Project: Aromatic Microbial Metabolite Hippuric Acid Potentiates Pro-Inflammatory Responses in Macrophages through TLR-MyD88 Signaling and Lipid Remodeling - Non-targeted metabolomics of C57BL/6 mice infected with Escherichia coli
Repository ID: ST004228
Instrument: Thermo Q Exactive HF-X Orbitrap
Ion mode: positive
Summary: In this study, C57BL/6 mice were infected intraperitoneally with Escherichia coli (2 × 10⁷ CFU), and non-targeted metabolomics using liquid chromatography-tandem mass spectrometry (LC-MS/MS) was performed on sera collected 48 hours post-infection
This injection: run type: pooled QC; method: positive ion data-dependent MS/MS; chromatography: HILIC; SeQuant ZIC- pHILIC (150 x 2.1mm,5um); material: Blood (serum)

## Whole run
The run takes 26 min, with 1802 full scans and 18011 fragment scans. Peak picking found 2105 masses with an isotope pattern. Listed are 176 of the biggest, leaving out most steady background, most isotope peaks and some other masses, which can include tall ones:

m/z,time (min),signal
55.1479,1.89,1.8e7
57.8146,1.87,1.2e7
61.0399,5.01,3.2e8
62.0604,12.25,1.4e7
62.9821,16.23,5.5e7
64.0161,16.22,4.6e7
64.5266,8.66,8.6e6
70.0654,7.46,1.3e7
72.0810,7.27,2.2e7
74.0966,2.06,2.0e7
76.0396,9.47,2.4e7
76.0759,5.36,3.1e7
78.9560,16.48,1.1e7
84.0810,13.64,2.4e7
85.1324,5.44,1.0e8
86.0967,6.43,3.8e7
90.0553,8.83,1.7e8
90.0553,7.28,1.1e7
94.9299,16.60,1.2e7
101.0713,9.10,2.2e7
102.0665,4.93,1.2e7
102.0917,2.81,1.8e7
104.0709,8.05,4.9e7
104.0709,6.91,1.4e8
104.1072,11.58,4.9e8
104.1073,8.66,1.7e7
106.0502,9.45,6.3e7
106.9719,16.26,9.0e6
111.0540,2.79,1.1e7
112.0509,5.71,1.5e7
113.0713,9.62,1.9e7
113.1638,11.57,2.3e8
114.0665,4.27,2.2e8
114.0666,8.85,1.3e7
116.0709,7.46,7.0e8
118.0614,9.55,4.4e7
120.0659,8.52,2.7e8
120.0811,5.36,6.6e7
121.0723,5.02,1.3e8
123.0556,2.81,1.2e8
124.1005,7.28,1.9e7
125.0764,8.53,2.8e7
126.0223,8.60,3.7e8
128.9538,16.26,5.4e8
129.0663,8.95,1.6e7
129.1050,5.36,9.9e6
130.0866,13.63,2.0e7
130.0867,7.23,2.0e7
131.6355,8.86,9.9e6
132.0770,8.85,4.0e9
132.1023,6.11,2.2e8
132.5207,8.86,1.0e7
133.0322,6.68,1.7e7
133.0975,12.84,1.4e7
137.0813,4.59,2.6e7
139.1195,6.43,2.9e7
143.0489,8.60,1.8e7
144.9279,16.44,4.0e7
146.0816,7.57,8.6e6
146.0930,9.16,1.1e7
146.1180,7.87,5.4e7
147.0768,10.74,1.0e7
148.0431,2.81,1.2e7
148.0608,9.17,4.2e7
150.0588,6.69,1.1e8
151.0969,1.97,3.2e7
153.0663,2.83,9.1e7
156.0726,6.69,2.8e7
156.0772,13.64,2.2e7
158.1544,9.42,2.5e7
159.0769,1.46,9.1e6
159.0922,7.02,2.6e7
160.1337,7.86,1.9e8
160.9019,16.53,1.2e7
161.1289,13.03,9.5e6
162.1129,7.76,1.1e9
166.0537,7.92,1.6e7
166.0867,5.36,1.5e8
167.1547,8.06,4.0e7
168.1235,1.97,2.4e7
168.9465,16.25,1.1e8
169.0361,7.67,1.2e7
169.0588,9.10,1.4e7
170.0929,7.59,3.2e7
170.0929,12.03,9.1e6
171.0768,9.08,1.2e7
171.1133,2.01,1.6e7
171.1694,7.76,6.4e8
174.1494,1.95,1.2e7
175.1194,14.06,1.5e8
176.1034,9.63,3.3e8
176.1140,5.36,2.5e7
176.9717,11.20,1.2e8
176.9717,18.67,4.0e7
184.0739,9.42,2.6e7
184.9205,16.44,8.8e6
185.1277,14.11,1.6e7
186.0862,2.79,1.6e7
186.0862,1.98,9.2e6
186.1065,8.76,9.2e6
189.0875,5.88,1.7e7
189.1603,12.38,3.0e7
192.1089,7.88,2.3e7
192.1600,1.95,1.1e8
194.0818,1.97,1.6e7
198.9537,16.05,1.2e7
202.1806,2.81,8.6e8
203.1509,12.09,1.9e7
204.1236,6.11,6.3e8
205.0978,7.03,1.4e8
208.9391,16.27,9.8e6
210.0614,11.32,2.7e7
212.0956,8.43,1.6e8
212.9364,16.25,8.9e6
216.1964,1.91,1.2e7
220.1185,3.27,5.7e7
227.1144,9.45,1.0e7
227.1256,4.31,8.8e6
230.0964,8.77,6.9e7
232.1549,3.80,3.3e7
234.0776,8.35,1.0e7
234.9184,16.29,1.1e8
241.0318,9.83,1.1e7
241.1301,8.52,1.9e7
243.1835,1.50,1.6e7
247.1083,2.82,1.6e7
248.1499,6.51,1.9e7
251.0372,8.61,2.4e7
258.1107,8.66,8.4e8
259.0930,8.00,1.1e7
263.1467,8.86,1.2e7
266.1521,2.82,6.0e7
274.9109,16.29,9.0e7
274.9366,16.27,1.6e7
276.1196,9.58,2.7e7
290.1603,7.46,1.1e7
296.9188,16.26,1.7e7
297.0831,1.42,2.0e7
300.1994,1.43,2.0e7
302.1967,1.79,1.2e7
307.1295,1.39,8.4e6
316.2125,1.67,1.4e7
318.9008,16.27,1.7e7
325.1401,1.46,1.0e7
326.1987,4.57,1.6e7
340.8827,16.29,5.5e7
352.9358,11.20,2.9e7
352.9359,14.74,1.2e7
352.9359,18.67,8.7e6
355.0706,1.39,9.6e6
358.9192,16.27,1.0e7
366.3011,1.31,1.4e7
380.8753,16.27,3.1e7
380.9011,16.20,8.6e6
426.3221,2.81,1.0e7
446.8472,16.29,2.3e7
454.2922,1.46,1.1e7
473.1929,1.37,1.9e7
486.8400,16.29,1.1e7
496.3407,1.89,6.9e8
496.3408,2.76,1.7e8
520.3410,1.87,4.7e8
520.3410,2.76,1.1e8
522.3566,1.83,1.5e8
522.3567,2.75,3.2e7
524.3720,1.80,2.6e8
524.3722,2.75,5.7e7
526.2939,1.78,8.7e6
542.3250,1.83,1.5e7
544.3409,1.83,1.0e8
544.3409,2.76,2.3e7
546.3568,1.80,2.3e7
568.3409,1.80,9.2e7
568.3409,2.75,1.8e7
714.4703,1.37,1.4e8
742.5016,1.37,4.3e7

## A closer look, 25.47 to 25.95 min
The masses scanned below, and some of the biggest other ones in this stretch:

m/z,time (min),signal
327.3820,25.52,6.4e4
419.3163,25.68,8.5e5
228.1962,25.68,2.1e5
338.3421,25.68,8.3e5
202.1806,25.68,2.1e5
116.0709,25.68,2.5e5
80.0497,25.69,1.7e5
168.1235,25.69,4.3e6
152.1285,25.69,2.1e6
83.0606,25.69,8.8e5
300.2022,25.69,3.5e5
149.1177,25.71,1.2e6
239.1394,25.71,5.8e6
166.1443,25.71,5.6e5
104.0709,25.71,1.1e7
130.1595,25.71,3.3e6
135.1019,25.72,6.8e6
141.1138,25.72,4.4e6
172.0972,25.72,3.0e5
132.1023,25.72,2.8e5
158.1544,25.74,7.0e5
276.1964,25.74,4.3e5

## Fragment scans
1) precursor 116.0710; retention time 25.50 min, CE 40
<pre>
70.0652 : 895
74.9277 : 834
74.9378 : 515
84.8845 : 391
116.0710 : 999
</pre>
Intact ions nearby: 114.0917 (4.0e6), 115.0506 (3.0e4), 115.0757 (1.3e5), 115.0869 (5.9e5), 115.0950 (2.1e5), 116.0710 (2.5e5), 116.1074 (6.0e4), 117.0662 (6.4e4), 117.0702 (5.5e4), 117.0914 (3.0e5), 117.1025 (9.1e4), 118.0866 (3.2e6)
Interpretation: Losses from the precursor: CH2O2 to 70.0652. Composition C5H10NO2+; not identified further.

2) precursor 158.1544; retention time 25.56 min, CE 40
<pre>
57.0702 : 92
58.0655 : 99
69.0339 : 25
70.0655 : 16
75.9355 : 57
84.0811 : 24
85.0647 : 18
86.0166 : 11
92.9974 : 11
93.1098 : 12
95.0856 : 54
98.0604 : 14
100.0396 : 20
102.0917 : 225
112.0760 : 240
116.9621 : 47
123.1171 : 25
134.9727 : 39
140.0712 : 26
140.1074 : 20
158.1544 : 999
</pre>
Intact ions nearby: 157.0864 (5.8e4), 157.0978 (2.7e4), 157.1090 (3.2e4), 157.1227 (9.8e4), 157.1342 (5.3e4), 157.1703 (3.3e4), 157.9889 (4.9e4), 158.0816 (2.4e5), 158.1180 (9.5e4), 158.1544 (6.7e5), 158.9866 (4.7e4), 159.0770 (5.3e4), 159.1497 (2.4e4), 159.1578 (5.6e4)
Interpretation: Losses from the precursor: H2O + NH3 to 123.1171, C4H8 to 102.0917. Peaks explained: 102.0917 C5H12NO+, 58.0655 C3H8N+, 57.0702 C4H9+. Ion formula probably C9H20NO+.

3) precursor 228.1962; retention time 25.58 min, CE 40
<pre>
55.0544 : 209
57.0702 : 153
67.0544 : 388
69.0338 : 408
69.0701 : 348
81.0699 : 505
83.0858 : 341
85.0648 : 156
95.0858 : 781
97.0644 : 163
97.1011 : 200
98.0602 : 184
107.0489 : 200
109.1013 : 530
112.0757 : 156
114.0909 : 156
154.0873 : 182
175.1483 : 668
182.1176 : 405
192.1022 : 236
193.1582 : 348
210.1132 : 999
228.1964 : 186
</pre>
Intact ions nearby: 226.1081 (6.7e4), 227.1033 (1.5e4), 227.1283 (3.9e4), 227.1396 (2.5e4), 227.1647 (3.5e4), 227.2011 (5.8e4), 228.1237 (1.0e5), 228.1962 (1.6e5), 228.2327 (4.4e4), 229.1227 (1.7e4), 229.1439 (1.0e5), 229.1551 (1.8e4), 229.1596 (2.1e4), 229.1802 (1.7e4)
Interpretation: Losses from the precursor: H2O + NH3 to 193.1582. Assigned product ions: 175.1483 C13H19+, 109.1013 C8H13+, 95.0858 C7H11+, 81.0699 C6H9+. Composition C13H26NO2+; not identified further.

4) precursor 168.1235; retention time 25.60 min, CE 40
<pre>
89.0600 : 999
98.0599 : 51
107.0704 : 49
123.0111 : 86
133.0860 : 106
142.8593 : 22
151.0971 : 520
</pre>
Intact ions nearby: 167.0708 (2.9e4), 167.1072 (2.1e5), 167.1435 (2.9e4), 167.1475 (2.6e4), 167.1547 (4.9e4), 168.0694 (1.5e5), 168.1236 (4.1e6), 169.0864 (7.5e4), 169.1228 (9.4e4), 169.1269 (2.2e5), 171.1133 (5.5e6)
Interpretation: Losses from the precursor: NH3 to 151.0971, H2O + NH3 to 133.0860. Assigned ions: 151.0971 C6H15O4+, 133.0860 C6H13O3+, 107.0704 C4H11O3+, 89.0600 C4H9O2+. Tentatively Triethylene glycol, OCCOCCOCCO or a related isomer (C6H14O4, [M+NH4]+).
Ranked candidates for C6H14O4 [M+NH4]+:
Triethylene glycol, OCCOCCOCCO, p=49%
not listed, p=51%

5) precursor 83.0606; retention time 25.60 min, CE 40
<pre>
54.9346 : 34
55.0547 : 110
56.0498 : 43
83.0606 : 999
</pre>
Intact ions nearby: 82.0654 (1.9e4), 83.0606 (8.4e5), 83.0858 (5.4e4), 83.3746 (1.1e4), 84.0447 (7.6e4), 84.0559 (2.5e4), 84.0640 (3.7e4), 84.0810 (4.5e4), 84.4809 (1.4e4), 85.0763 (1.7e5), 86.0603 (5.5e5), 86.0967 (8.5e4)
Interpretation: Losses from the precursor: HCN to 56.0498. Composition C4H7N2+; not identified further. A better scan would help confirm this.

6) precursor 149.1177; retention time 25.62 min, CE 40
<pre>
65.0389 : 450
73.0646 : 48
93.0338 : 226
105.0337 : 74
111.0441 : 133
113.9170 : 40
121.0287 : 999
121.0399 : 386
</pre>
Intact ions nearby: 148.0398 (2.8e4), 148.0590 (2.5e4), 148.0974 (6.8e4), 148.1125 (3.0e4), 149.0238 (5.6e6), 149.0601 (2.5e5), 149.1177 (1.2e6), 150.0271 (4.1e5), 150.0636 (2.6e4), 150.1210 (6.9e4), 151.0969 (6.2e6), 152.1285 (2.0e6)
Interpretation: Fragment formulas: 73.0646 C4H9O+, 65.0389 C5H5+. Ion formula probably C7H17O3+. The spectrum may be mixed.

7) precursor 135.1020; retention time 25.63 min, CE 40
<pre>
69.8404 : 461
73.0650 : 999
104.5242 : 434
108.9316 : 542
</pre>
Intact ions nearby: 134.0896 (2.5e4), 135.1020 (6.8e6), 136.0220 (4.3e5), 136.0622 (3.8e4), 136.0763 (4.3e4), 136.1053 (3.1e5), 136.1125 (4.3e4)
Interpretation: Composition C6H15O3+; not identified further. A better scan would help confirm this. Much of the strong signal is not assigned to this ion.

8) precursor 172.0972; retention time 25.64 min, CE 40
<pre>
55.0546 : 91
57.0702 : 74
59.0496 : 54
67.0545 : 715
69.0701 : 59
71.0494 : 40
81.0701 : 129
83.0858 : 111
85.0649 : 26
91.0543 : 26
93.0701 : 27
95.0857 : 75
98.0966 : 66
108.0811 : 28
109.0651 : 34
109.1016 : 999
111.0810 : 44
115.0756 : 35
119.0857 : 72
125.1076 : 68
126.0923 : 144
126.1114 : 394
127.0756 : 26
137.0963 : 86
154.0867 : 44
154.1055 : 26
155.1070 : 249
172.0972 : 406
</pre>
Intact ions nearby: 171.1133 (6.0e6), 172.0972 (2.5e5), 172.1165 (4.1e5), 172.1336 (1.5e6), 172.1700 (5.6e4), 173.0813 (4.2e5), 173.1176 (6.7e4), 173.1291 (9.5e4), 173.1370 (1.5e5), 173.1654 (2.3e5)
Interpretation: Assigned product ions: 126.0923 C7H12NO+, 95.0857 C7H11+, 83.0858 C6H11+, 81.0701 C6H9+, 67.0545 C5H7+, 55.0546 C4H7+. Composition C8H14NO3+; not identified further. The spectrum may be mixed.

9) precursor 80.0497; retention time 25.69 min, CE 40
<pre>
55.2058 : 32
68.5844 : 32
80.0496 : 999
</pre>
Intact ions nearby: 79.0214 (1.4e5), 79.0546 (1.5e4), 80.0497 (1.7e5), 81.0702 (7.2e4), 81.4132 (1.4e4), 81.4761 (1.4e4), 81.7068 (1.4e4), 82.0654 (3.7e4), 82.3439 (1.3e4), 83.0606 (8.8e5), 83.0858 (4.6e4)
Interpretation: Composition C5H6N+; not identified further. A better scan would help confirm this.

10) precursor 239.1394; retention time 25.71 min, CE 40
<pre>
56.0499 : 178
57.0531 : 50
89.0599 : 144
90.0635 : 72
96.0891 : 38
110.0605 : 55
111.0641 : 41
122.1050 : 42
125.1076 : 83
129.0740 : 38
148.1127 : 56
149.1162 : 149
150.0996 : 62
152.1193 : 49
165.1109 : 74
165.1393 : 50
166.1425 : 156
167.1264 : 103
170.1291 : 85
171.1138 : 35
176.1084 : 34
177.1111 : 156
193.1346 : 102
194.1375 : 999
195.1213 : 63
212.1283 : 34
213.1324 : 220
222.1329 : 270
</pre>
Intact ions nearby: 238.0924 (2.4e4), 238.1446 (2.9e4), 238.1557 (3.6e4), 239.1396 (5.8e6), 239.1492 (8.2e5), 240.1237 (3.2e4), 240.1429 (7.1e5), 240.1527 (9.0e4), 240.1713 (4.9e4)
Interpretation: Losses from the precursor: CH2O2 to 193.1346. Ion formula probably C12H19N2O3+. Another ion of the same compound would help confirm this. Much of the strong signal is not assigned to this ion.

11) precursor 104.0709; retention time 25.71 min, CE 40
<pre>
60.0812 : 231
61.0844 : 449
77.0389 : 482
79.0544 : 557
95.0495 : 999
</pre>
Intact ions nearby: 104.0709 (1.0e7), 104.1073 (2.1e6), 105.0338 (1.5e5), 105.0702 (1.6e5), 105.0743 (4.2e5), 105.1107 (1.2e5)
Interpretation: Losses from the precursor: CO2 to 60.0812. Ion C4H10NO2+, likely [M+H]+ of C4H9NO2; structure open. Much of the strong signal is not assigned to this ion.

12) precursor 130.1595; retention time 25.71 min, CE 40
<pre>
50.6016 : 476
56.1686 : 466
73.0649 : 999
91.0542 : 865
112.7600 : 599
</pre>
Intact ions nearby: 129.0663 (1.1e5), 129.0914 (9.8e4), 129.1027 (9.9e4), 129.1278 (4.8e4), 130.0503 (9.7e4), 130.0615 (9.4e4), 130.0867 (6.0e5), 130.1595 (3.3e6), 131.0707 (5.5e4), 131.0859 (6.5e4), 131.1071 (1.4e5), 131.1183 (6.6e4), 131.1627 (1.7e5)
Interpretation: Composition C8H20N+; not identified further. A better scan would help confirm this. Much of the strong signal is not assigned to this ion.

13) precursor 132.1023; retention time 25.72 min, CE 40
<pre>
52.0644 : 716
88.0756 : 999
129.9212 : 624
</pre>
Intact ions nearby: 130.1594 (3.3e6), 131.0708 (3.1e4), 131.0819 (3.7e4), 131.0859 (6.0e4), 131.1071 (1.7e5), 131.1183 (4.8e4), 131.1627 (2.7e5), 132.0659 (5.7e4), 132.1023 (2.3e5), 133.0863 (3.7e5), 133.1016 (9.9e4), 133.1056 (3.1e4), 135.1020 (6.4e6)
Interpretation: Composition C6H14NO2+; not identified further.

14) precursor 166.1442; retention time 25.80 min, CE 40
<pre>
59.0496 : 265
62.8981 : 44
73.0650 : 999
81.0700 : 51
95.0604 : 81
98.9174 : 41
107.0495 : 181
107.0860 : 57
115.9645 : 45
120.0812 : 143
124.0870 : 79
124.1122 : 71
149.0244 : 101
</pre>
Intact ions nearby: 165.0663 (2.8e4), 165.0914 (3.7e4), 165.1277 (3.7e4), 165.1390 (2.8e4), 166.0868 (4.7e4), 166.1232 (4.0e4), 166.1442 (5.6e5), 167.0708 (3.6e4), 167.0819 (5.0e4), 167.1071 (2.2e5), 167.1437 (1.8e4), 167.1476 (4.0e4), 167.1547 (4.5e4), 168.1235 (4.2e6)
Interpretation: Assigned product ions: 73.0650 C4H9O+, 59.0496 C3H7O+. Ion C7H20NO3+, likely [M+NH4]+ of C7H16O3; structure open. Likely class: Organooxygen compounds.
Ranked candidates for C7H16O3 [M+NH4]+:
1-(1-methoxypropan-2-yloxy)propan-2-ol, COCC(C)OCC(C)O, p=14%
1-(2-methoxypropoxy)propan-2-ol, COC(C)COCC(C)O, p=4%
2-(1-methoxypropan-2-yloxy)propan-1-ol, COCC(C)OC(C)CO, p=4%
1-ethoxy-2-(2-methoxyethoxy)ethane, CCOCCOCCOC, p=3%
not listed, p=75%

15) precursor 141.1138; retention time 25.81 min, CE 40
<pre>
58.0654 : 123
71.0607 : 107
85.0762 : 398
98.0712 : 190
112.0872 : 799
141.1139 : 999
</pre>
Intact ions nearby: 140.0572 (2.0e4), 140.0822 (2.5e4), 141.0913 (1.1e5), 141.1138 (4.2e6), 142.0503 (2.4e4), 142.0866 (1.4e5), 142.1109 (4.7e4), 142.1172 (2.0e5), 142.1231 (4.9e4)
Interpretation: Peaks explained: 112.0872 C5H10N3+, 98.0712 C4H8N3+, 85.0762 C4H9N2+. Putatively Methenamine (C6H12N4, [M+H]+): C1N2CN3CN1CN(C2)C3. Class: Organoheterocyclic compounds / Triazinanes.

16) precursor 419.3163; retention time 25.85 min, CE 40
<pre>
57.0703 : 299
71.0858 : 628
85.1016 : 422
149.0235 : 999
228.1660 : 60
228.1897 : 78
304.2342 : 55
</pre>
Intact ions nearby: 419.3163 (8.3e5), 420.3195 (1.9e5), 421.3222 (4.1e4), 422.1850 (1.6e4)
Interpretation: Assigned ions: 149.0235 C8H5O3+, 71.0858 C5H11+. Composition C26H43O4+; not identified further.

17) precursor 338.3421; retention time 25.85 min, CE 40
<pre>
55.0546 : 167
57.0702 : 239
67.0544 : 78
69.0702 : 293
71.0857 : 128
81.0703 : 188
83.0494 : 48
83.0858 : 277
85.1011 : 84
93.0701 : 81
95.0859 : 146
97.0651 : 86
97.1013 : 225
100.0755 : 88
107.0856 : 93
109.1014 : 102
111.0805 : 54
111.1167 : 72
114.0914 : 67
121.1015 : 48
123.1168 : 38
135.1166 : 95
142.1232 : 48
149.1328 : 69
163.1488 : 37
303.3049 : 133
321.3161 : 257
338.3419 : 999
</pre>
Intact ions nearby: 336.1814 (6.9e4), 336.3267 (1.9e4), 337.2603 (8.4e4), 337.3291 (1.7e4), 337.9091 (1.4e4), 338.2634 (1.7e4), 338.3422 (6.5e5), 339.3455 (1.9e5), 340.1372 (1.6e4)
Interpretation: Fragments: 321.3161 C22H41O+, 83.0858 C6H11+, 69.0702 C5H9+, 57.0702 C4H9+. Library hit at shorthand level: FA 22:1 amide | C22H43NO | [M+H]+. The chain is known only by its carbons and double bonds.

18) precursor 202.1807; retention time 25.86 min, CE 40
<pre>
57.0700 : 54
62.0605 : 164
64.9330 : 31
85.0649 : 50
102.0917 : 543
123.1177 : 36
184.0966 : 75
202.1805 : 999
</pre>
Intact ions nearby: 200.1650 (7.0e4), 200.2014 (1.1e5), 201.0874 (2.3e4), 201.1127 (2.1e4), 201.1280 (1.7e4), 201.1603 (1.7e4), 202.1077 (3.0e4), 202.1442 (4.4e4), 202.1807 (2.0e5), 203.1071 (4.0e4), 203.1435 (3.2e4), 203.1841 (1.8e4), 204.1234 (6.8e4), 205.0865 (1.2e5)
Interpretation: Peaks explained: 102.0917 C5H12NO+, 62.0605 C2H8NO+. Tentatively 4-Hydroxy-1-(2-hydroxyethyl)-2,2,6,6-tetramethylpiperidine, CC1(C)CC(O)CC(C)(C)N1CCO or a related isomer (C11H23NO2, [M+H]+). Likely class: Piperidines.
Ranked candidates for C11H23NO2 [M+H]+:
4-Hydroxy-1-(2-hydroxyethyl)-2,2,6,6-tetramethylpiperidine, CC1(C)CC(O)CC(C)(C)N1CCO, p=39%
1-(2-hydroxyethyl)-2,2,5,6-tetramethylpiperidin-4-ol, CC1C(O)CC(C)(C)N(CCO)C1C, p=4%
1-(2-hydroxyethyl)-2,2,5,5-tetramethylpiperidin-4-ol, CC1(C)CN(CCO)C(C)(C)CC1O, p=4%
not listed, p=53%

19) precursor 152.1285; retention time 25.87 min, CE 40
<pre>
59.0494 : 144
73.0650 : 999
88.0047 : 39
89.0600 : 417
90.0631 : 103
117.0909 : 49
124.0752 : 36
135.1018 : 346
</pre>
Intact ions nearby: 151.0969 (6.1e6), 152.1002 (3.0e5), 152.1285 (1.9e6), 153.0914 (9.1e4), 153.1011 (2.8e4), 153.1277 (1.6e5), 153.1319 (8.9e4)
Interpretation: Peaks explained: 135.1018 C6H15O3+, 117.0909 C6H13O2+, 89.0600 C4H9O2+, 73.0650 C4H9O+, 59.0494 C3H7O+. Ion C6H18NO3+, likely [M+NH4]+ of C6H14O3; structure open. Likely class: Organooxygen compounds.
Ranked candidates for C6H14O3 [M+NH4]+:
2-(2-Ethoxyethoxy)ethanol, CCOCCOCCO, p=60%
not listed, p=40%

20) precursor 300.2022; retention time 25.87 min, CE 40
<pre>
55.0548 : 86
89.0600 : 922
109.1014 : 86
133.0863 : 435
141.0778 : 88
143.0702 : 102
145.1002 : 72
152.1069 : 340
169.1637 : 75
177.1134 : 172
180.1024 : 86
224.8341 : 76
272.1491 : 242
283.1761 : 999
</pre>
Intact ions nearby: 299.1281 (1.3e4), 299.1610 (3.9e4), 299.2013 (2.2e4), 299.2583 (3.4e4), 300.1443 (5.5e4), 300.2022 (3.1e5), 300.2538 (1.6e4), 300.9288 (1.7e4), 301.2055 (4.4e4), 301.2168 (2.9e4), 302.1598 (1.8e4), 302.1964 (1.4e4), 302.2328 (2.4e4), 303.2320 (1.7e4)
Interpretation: Fragment formulas: 283.1761 C12H27O7+, 152.1069 C9H14NO+, 143.0702 C7H11O3+, 133.0863 C6H13O3+, 109.1014 C8H13+, 89.0600 C4H9O2+. Composition C12H30NO7+; not identified further. Likely class: Organooxygen compounds.

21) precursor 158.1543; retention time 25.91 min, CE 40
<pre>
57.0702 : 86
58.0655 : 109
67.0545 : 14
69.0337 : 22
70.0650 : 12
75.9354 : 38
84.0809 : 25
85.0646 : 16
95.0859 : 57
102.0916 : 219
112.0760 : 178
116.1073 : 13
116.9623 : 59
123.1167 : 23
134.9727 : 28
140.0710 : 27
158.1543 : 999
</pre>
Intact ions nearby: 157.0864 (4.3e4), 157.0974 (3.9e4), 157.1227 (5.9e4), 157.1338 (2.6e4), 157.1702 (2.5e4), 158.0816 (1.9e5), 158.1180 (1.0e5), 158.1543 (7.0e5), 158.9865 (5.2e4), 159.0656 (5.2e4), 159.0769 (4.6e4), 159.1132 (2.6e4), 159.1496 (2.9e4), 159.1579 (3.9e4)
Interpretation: Fragments: 102.0916 C5H12NO+, 58.0655 C3H8N+. Composition C9H20NO+; not identified further.

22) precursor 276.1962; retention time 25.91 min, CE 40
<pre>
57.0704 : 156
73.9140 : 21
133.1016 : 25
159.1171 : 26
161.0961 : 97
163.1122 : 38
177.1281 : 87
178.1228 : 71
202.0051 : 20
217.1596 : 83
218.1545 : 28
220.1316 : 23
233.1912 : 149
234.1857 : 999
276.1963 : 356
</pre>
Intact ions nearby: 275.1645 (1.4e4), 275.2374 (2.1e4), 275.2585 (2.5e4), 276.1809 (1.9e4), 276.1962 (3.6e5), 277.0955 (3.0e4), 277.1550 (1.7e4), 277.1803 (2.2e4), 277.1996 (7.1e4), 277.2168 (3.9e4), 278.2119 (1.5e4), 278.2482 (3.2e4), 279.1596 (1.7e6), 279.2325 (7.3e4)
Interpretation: Composition C17H26NO2+; not identified further.

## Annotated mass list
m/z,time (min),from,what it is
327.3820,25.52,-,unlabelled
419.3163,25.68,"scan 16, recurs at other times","C26H43O4+ (perhaps background, or a peak's tail)"
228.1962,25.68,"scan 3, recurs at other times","C13H26NO2+ (perhaps background, or a peak's tail)"
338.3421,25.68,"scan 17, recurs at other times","putatively FA 22:1 amide, C22H43NO [M+H]+, usually a lab contaminant (perhaps background, or a peak's tail)"
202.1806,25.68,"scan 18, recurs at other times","tentatively 4-Hydroxy-1-(2-hydroxyethyl)-2,2,6,6-tetramethylpiperidine or an isomer, C11H23NO2 [M+H]+, usually a lab contaminant (perhaps background, or a peak's tail)"
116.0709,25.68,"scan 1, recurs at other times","probably C5H10NO2+ (perhaps background, or a peak's tail)"
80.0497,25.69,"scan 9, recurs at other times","probably C5H6N+ (perhaps background, or a peak's tail)"
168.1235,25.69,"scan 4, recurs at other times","tentatively Triethylene glycol or an isomer, C6H14O4 [M+NH4]+, usually a lab contaminant (perhaps background, or a peak's tail)"
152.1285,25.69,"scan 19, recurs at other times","probably C6H14O3 [M+NH4]+ (perhaps background, or a peak's tail)"
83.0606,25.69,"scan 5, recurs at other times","probably C4H7N2+ (perhaps background, or a peak's tail)"
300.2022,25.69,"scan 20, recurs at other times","C12H30NO7+ (perhaps background, or a peak's tail)"
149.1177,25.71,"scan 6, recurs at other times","tentatively C7H17O3+ (the spectrum may be mixed) (perhaps background, or a peak's tail)"
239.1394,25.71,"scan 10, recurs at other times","tentatively C12H19N2O3+ (the spectrum may be mixed) (perhaps background, or a peak's tail)"
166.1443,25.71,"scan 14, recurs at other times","probably C7H16O3 [M+NH4]+ (perhaps background, or a peak's tail)"
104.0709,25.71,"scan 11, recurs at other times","probably C4H9NO2 [M+H]+ (the spectrum may be mixed) (perhaps background, or a peak's tail)"
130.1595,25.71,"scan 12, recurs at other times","probably C8H20N+ (the spectrum may be mixed) (perhaps background, or a peak's tail)"
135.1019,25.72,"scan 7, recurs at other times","probably C6H15O3+ (the spectrum may be mixed) (perhaps background, or a peak's tail)"
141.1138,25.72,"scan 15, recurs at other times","putatively Methenamine, C6H12N4 [M+H]+, usually a lab contaminant (perhaps background, or a peak's tail)"
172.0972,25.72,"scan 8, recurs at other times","probably C8H14NO3+ (the spectrum may be mixed) (perhaps background, or a peak's tail)"
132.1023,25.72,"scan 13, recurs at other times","probably C6H14NO2+ (perhaps background, or a peak's tail)"
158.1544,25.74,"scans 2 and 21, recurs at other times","tentatively C9H20NO+ (perhaps background, or a peak's tail)"
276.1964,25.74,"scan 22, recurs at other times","C17H26NO2+ (perhaps background, or a peak's tail)"